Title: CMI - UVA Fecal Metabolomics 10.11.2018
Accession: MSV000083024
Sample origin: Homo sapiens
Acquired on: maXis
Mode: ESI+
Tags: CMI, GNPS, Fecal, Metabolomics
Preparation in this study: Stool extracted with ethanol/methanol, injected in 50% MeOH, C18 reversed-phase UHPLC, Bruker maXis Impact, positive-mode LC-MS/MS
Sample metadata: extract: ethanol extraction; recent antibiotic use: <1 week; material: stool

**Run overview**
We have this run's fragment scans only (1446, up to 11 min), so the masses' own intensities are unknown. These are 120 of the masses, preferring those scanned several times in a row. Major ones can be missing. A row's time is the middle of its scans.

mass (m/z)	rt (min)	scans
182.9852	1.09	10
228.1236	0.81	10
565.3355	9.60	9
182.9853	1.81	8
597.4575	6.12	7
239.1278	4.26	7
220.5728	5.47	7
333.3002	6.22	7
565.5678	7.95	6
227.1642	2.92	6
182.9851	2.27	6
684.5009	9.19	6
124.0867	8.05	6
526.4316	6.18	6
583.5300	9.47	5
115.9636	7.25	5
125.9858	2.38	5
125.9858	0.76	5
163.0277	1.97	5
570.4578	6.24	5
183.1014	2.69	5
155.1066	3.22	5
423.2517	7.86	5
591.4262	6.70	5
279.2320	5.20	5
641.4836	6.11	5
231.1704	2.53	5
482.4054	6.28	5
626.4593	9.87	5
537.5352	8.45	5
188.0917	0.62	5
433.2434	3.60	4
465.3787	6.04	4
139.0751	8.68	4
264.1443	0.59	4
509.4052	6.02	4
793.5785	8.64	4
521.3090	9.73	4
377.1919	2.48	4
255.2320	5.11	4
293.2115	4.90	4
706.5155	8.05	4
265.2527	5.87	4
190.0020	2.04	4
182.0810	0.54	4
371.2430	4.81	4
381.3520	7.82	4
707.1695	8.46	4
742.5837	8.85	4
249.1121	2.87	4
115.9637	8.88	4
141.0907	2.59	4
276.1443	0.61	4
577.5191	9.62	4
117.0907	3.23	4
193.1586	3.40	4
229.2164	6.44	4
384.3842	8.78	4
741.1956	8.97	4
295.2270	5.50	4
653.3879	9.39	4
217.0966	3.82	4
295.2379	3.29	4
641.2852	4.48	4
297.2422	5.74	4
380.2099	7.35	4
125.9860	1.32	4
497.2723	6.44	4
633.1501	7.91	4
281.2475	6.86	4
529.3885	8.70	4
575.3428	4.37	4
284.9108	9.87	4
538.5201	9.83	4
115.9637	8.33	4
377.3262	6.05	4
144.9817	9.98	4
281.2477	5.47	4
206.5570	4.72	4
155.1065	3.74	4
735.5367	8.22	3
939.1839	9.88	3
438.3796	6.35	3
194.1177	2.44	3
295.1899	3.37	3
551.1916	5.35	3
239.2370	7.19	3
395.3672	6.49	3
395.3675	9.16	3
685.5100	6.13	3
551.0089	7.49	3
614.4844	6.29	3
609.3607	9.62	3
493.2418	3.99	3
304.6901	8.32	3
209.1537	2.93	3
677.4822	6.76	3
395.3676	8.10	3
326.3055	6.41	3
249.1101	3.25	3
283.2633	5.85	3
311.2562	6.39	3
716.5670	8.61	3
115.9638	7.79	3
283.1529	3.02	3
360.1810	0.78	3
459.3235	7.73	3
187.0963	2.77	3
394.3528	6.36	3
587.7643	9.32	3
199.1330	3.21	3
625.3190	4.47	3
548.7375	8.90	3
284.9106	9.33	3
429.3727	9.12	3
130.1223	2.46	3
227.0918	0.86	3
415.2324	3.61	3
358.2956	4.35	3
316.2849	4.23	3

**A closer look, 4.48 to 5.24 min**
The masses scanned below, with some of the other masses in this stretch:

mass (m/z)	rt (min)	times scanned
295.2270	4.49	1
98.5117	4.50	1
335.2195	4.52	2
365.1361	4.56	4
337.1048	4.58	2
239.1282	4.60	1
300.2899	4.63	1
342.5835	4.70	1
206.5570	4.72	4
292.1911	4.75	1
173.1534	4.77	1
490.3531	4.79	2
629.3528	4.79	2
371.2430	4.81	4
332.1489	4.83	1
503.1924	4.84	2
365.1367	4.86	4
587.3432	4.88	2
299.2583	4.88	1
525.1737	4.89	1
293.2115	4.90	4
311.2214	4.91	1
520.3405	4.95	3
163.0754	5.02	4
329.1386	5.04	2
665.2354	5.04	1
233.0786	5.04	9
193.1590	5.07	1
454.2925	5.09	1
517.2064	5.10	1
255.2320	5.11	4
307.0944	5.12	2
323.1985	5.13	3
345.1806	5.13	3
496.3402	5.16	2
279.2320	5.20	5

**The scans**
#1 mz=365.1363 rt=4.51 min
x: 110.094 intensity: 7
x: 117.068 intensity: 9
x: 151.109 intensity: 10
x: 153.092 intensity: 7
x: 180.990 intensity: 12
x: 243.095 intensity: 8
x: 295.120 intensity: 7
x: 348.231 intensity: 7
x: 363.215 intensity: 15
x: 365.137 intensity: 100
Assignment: Best ion formula, uncertain: C20H22NaO5+.

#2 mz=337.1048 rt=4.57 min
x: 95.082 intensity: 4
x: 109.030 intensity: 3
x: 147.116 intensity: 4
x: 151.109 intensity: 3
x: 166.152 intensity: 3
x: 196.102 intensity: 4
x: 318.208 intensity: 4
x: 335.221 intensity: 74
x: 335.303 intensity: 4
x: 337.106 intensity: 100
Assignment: Composition C18H18NaO5+; not identified further. Another ion of the same compound would help confirm this.

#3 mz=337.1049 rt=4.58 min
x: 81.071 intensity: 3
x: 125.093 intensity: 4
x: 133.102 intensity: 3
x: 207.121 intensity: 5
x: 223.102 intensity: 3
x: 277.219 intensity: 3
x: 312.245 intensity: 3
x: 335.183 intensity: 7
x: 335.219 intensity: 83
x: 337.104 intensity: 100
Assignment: Composition C18H18NaO5+; not identified further. Another ion of the same compound would help confirm this.

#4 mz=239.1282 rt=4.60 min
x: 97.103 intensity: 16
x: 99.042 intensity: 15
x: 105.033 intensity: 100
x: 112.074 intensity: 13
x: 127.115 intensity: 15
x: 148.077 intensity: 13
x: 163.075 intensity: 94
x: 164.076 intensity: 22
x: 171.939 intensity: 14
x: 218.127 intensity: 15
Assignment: Likely formula C13H18O4 ([M+H]+, ion C13H19O4+). A better scan would help confirm this.
Candidates for C13H18O4 [M+H]+, with the chance of each:
  1-(2-hydroxypropoxy)propan-2-yl benzoate, CC(O)COCC(C)OC(=O)c1ccccc1 (17%)
  1-(1-hydroxypropan-2-yloxy)propan-2-yl benzoate, CC(CO)OCC(C)OC(=O)c1ccccc1 (8%)
  2-(2-hydroxypropoxy)propyl benzoate, CC(O)COC(C)COC(=O)c1ccccc1 (8%)
  3-(3-hydroxypropoxy)propyl benzoate, O=C(OCCCOCCCO)c1ccccc1 (5%)
  2-(1-hydroxypropan-2-yloxy)propyl benzoate, CC(CO)OC(C)COC(=O)c1ccccc1 (4%)
  something else (58%)
Fragment ions:
  105.033 C7H5O+
  163.075 C10H11O2+ (C3H8O2 lost)

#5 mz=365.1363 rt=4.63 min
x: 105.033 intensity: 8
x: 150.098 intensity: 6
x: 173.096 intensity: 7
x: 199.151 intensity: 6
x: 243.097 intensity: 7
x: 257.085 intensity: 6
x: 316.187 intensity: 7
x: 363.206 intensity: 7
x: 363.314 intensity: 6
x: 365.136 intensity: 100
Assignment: Best ion formula, uncertain: C20H22NaO5+. A better scan would help confirm this.

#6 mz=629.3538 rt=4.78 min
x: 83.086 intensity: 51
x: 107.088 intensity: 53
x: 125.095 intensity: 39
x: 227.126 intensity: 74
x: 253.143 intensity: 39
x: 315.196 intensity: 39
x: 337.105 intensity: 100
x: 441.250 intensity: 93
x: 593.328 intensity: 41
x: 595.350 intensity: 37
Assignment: Best ion formula, uncertain: C32H53O12+.

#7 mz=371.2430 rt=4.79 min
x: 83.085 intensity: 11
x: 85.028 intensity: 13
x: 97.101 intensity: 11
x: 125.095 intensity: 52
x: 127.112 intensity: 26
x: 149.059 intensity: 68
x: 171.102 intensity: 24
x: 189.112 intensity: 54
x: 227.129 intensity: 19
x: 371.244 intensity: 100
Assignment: Best ion formula, uncertain: C20H35O6+. A better scan would help confirm this.
Fragment ions:
  83.085 C6H11+
  85.028 C4H5O2+
  97.101 C7H13+
  127.112 C8H15O+
  149.059 C9H9O2+
  189.112 C9H17O4+
  371.244 precursor

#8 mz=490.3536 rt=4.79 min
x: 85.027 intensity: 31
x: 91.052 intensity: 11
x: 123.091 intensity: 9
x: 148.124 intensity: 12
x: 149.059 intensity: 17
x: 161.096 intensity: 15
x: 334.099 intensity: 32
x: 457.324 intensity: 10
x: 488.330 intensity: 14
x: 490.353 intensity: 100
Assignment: Best ion formula, uncertain: C29H48NO5+. A better scan would help confirm this.

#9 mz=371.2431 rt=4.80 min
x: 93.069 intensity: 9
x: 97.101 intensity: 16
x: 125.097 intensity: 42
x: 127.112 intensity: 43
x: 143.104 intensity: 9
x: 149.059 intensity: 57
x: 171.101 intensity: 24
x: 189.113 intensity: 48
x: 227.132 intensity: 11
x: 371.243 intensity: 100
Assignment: Best ion formula, uncertain: C20H35O6+. A better scan would help confirm this.
Fragment ions:
  93.069 C7H9+
  97.101 C7H13+
  125.097 C8H13O+
  127.112 C8H15O+
  149.059 C9H9O2+
  171.101 C9H15O3+
  189.113 C9H17O4+
  371.243 precursor

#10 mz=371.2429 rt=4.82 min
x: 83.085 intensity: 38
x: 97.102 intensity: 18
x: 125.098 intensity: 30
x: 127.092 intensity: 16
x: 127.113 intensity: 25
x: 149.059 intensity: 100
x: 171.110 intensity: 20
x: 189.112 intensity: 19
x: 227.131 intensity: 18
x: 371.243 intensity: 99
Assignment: Best ion formula, uncertain: C20H35O6+.

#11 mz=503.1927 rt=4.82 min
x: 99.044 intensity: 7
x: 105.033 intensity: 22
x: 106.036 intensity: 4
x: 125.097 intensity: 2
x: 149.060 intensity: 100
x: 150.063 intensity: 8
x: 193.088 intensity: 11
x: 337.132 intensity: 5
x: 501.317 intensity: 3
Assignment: Likely formula C26H30O10 ([M+H]+, ion C26H31O10+). A better scan would help confirm this.
Candidates for C26H30O10 [M+H]+, with the chance of each:
  O=C(CCC(=O)OCCOCCOC(=O)c1ccccc1)OCCOCCOC(=O)c1ccccc1 (in silico) (11%)
  something else (89%)
Fragment ions:
  99.044 C5H7O2+
  105.033 C7H5O+
  149.060 C9H9O2+

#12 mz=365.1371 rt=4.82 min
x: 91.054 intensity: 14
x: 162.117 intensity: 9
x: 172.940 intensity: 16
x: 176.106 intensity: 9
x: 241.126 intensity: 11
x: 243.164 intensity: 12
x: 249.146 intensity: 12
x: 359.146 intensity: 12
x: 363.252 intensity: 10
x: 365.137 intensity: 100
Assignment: Best ion formula, uncertain: C20H22NaO5+. A better scan would help confirm this.

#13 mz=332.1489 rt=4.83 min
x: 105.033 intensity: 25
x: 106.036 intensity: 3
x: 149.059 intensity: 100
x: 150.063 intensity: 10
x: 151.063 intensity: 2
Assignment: C18H18O5, seen as [M+NH4]+; assigned to Diethylene glycol dibenzoate, O=C(OCCOCCOC(=O)c1ccccc1)c1ccccc1.
Candidates for C18H18O5 [M+NH4]+, with the chance of each:
  Diethylene glycol dibenzoate, O=C(OCCOCCOC(=O)c1ccccc1)c1ccccc1 (97%)
  something else (3%)
Fragment ions:
  105.033 C7H5O+ benzoyl
  149.059 C9H9O2+

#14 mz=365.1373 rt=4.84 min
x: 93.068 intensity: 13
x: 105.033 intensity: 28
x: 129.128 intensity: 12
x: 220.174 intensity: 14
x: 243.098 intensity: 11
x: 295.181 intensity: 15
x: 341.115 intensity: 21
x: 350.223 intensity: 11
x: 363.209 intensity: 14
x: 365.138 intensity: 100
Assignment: No confident match or formula.

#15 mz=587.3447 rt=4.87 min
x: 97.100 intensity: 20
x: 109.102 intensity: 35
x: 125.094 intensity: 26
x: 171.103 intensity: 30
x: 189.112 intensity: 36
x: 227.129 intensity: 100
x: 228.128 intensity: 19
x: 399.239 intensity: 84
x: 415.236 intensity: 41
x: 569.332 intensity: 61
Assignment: Best ion formula, uncertain: C30H51O11+. A better scan would help confirm this.

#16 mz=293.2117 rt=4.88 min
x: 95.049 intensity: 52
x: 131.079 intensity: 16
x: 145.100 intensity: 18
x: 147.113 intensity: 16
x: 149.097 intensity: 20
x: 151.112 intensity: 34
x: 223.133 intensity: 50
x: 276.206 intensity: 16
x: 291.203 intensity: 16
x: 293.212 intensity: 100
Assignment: Composition C18H29O3+; not identified further. A better scan would help confirm this.

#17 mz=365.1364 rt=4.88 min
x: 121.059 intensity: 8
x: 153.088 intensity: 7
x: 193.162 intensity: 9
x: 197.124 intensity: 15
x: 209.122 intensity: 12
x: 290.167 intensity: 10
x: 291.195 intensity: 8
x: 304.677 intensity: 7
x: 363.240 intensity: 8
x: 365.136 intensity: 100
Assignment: Best ion formula, uncertain: C20H22NaO5+. A better scan would help confirm this.

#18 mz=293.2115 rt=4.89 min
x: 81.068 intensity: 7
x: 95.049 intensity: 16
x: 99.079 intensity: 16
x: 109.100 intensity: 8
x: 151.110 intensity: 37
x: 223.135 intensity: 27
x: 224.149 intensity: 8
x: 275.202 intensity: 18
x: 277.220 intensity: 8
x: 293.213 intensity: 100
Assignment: By mass alone: 95.049 C6H7O+.

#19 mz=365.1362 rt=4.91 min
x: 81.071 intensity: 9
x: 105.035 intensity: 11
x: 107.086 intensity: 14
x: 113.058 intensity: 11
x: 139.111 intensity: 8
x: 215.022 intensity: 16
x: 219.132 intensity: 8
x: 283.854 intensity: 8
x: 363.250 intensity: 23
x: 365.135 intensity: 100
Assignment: Best ion formula, uncertain: C20H22NaO5+. A better scan would help confirm this.

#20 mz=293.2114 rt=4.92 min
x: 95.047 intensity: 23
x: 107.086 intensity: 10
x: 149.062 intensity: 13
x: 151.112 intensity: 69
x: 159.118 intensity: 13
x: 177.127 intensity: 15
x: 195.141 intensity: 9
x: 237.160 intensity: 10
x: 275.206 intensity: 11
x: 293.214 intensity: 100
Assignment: By mass alone: 151.112 C10H15O+.

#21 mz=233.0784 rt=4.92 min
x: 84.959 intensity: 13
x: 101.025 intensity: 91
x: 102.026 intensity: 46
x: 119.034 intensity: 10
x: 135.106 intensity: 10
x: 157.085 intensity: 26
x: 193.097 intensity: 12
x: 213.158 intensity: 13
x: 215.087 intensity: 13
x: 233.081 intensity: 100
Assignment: By mass alone: 157.085 C8H13O3+, 119.034 C4H7O4+.

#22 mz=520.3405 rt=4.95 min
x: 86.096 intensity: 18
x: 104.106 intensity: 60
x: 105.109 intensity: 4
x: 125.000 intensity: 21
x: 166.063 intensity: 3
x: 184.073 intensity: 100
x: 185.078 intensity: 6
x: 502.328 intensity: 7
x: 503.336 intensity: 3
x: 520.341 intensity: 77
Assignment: Fragments are those of a lysophosphatidylcholine. Mass fits LPC 18:2, C26H50NO7P, as [M+H]+.
Fragment ions:
  86.096 C5H12N+
  104.106 C5H14NO+
  125.000 C2H6O4P+
  184.073 C5H15NO4P+
  502.328 C26H49NO6P+ (H2O lost)
  520.341 precursor

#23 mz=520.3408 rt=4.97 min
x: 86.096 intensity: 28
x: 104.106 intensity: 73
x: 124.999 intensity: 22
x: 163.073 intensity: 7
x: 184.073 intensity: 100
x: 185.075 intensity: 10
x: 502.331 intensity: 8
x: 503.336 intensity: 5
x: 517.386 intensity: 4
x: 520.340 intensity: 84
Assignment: lysophosphatidylcholine; LPC 18:2; C26H50NO7P; [M+H]+.
Fragment ions:
  86.096 C5H12N+
  104.106 C5H14NO+
  124.999 C2H6O4P+
  184.073 C5H15NO4P+
  520.340 precursor

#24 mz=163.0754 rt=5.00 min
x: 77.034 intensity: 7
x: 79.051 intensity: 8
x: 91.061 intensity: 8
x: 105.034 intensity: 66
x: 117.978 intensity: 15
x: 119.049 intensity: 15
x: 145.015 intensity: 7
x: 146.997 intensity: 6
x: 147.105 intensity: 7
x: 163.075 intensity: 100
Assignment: Likely formula C10H10O2 ([M+H]+, ion C10H11O2+).
Candidates for C10H10O2 [M+H]+, with the chance of each:
  Benzoylacetone, CC(=O)CC(=O)c1ccccc1 (44%)
  Allyl benzoate, C=CCOC(=O)c1ccccc1 (15%)
  1-(7-methoxycyclohepta-1,3,4,6-tetraen-1-yl)ethanone, COC1=CC=C=CC=C1C(C)=O (11%)
  something else (30%)
Fragment ions:
  105.034 C7H5O+ (C3H6O lost)
  119.049 C8H7O+ (C2H4O lost)
  163.075 precursor

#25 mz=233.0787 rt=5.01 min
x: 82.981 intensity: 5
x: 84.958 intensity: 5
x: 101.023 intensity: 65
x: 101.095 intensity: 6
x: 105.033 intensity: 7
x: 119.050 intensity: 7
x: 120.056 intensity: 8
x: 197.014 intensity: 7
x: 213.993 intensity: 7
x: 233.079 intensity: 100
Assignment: Best ion formula, uncertain: C11H14NaO4+. A better scan would help confirm this.
Candidates for C11H14O4 [M+Na]+, with the chance of each:
  COc1ccc(CCC(=O)O)cc1OC (7%)
  3,4-Diethoxybenzoic acid, CCOc1ccc(C(=O)O)cc1OCC (3%)
  2-(4-hydroxy-3-methoxyphenyl)ethyl acetate, COc1cc(CCOC(C)=O)ccc1O (3%)
  something else (87%)
Fragment ions:
  101.023 C4H5O3+
  105.033 C7H5O+
  119.050 C8H7O+
  233.079 precursor

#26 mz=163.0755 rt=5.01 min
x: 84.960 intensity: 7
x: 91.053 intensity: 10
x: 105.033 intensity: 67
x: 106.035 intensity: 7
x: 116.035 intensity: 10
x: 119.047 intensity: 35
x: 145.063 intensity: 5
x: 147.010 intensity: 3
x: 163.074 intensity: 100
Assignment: Composition C10H11O2+; not identified further. A better scan would help confirm this.
Candidates for C10H10O2 [M+H]+, with the chance of each:
  Benzoylacetone, CC(=O)CC(=O)c1ccccc1 (7%)
  Spiro[bicyclo[4.2.0]octa-1,3,5-triene-7,2'-[1,3]dioxolane], c1ccc2c(c1)CC21OCCO1 (6%)
  Allyl benzoate, C=CCOC(=O)c1ccccc1 (4%)
  something else (83%)
Fragment ions:
  105.033 C7H5O+ (C3H6O lost)
  163.074 precursor

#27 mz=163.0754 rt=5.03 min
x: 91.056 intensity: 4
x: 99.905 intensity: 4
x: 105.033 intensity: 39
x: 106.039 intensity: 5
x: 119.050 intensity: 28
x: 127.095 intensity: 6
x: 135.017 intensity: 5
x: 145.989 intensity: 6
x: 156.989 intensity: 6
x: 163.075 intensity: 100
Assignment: Composition C10H11O2+; not identified further. A better scan would help confirm this.

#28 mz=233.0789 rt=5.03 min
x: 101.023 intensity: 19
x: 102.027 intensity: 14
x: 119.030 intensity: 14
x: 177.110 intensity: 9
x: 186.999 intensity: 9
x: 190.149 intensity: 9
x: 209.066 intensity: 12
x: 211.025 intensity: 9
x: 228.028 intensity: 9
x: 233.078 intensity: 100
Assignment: Best ion formula, uncertain: C11H14NaO4+. A better scan would help confirm this.

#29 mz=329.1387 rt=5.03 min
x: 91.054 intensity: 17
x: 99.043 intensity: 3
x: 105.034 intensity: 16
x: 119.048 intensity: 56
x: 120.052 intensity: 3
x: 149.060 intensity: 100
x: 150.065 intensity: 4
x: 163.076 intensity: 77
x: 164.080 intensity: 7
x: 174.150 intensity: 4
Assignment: Tentatively 2-(2-benzoyloxyethoxy)ethyl 4-methylbenzoate, Cc1ccc(C(=O)OCCOCCOC(=O)c2ccccc2)cc1 (C19H20O5, [M+H]+).
Candidates for C19H20O5 [M+H]+, with the chance of each:
  2-(2-benzoyloxyethoxy)ethyl 4-methylbenzoate, Cc1ccc(C(=O)OCCOCCOC(=O)c2ccccc2)cc1 (59%)
  something else (41%)
Fragment ions:
  91.054 C7H7+
  105.034 C7H5O+
  119.048 C8H7O+
  149.060 C9H9O2+
  163.076 C10H11O2+

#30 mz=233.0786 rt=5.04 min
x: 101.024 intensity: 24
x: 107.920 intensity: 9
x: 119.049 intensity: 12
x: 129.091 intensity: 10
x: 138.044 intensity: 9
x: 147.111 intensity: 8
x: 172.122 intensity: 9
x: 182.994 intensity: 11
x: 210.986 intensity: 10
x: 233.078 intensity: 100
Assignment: Best ion formula, uncertain: C11H14NaO4+. A better scan would help confirm this.

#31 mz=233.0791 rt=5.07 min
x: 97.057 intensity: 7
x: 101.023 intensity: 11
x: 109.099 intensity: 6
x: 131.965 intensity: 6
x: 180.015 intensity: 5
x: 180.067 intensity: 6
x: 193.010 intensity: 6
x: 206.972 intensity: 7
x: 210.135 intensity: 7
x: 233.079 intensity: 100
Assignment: Best ion formula, uncertain: C11H14NaO4+. A better scan would help confirm this.

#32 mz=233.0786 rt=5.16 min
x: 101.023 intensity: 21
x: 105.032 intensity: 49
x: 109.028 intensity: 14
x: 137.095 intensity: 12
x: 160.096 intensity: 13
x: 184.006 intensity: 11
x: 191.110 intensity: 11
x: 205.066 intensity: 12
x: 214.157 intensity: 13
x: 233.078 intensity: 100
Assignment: Best ion formula, uncertain: C11H14NaO4+. A better scan would help confirm this.

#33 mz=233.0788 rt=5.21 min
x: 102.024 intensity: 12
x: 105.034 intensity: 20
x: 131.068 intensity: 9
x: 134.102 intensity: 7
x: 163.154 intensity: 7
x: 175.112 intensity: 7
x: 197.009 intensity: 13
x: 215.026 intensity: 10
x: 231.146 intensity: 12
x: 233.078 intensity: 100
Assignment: Best ion formula, uncertain: C11H14NaO4+. A better scan would help confirm this.

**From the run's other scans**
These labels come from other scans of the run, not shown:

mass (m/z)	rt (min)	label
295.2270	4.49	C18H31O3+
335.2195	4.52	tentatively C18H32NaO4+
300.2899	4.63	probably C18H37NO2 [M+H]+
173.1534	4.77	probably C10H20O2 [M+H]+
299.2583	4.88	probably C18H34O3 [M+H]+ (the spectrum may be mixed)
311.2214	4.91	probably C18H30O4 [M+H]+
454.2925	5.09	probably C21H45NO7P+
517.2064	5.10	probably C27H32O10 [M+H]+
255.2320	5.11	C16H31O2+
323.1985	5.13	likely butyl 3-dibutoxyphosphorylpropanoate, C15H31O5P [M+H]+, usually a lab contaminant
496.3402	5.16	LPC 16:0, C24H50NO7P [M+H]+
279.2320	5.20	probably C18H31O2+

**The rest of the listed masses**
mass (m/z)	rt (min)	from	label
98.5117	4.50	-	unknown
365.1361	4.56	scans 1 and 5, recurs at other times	tentatively C20H22NaO5+ (perhaps background, or a peak's tail)
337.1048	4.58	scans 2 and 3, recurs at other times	probably C18H18NaO5+ (perhaps background, or a peak's tail)
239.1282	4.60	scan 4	probably C13H18O4 [M+H]+
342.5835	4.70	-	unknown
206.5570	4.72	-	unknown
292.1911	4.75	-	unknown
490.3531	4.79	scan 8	tentatively C29H48NO5+
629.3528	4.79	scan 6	tentatively C32H53O12+
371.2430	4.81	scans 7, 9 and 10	tentatively C20H35O6+
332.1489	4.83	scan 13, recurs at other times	Diethylene glycol dibenzoate, C18H18O5 [M+NH4]+, usually a lab contaminant (perhaps background, or a peak's tail)
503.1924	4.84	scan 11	probably C26H30O10 [M+H]+
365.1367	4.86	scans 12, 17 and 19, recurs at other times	tentatively C20H22NaO5+ (perhaps background, or a peak's tail)
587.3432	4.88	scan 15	tentatively C30H51O11+
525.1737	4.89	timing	probably [M+Na]+ of the molecule that gives 503.1924 (C26H30O10)
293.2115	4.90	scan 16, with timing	probably [M+H-H2O]+ of the molecule that gives 311.2214 (C18H30O4)
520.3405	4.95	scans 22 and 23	LPC 18:2, C26H50NO7P [M+H]+
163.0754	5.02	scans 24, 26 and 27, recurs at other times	probably C10H10O2 [M+H]+ (perhaps background, or a peak's tail)
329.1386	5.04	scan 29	tentatively 2-(2-benzoyloxyethoxy)ethyl 4-methylbenzoate, C19H20O5 [M+H]+, usually a lab contaminant
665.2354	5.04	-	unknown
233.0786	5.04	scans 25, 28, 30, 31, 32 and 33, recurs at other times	tentatively C11H14NaO4+ (perhaps background, or a peak's tail)
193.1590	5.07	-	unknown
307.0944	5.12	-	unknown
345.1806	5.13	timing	probably [M+Na]+ of the molecule that gives 323.1985 (likely butyl 3-dibutoxyphosphorylpropanoate), usually a lab contaminant

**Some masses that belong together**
- At 4.84 min, 2 masses probably come from one molecule, C26H30O10: 503.1924 [M+H]+ and 525.1737 [M+Na]+.
- At 4.91 min, 2 masses probably come from one molecule, C18H30O4: 311.2214 [M+H]+ and 293.2115 [M+H-H2O]+.
- At 5.13 min, 2 masses probably come from one molecule, likely butyl 3-dibutoxyphosphorylpropanoate (C15H31O5P), usually a lab contaminant: 323.1985 [M+H]+ and 345.1806 [M+Na]+.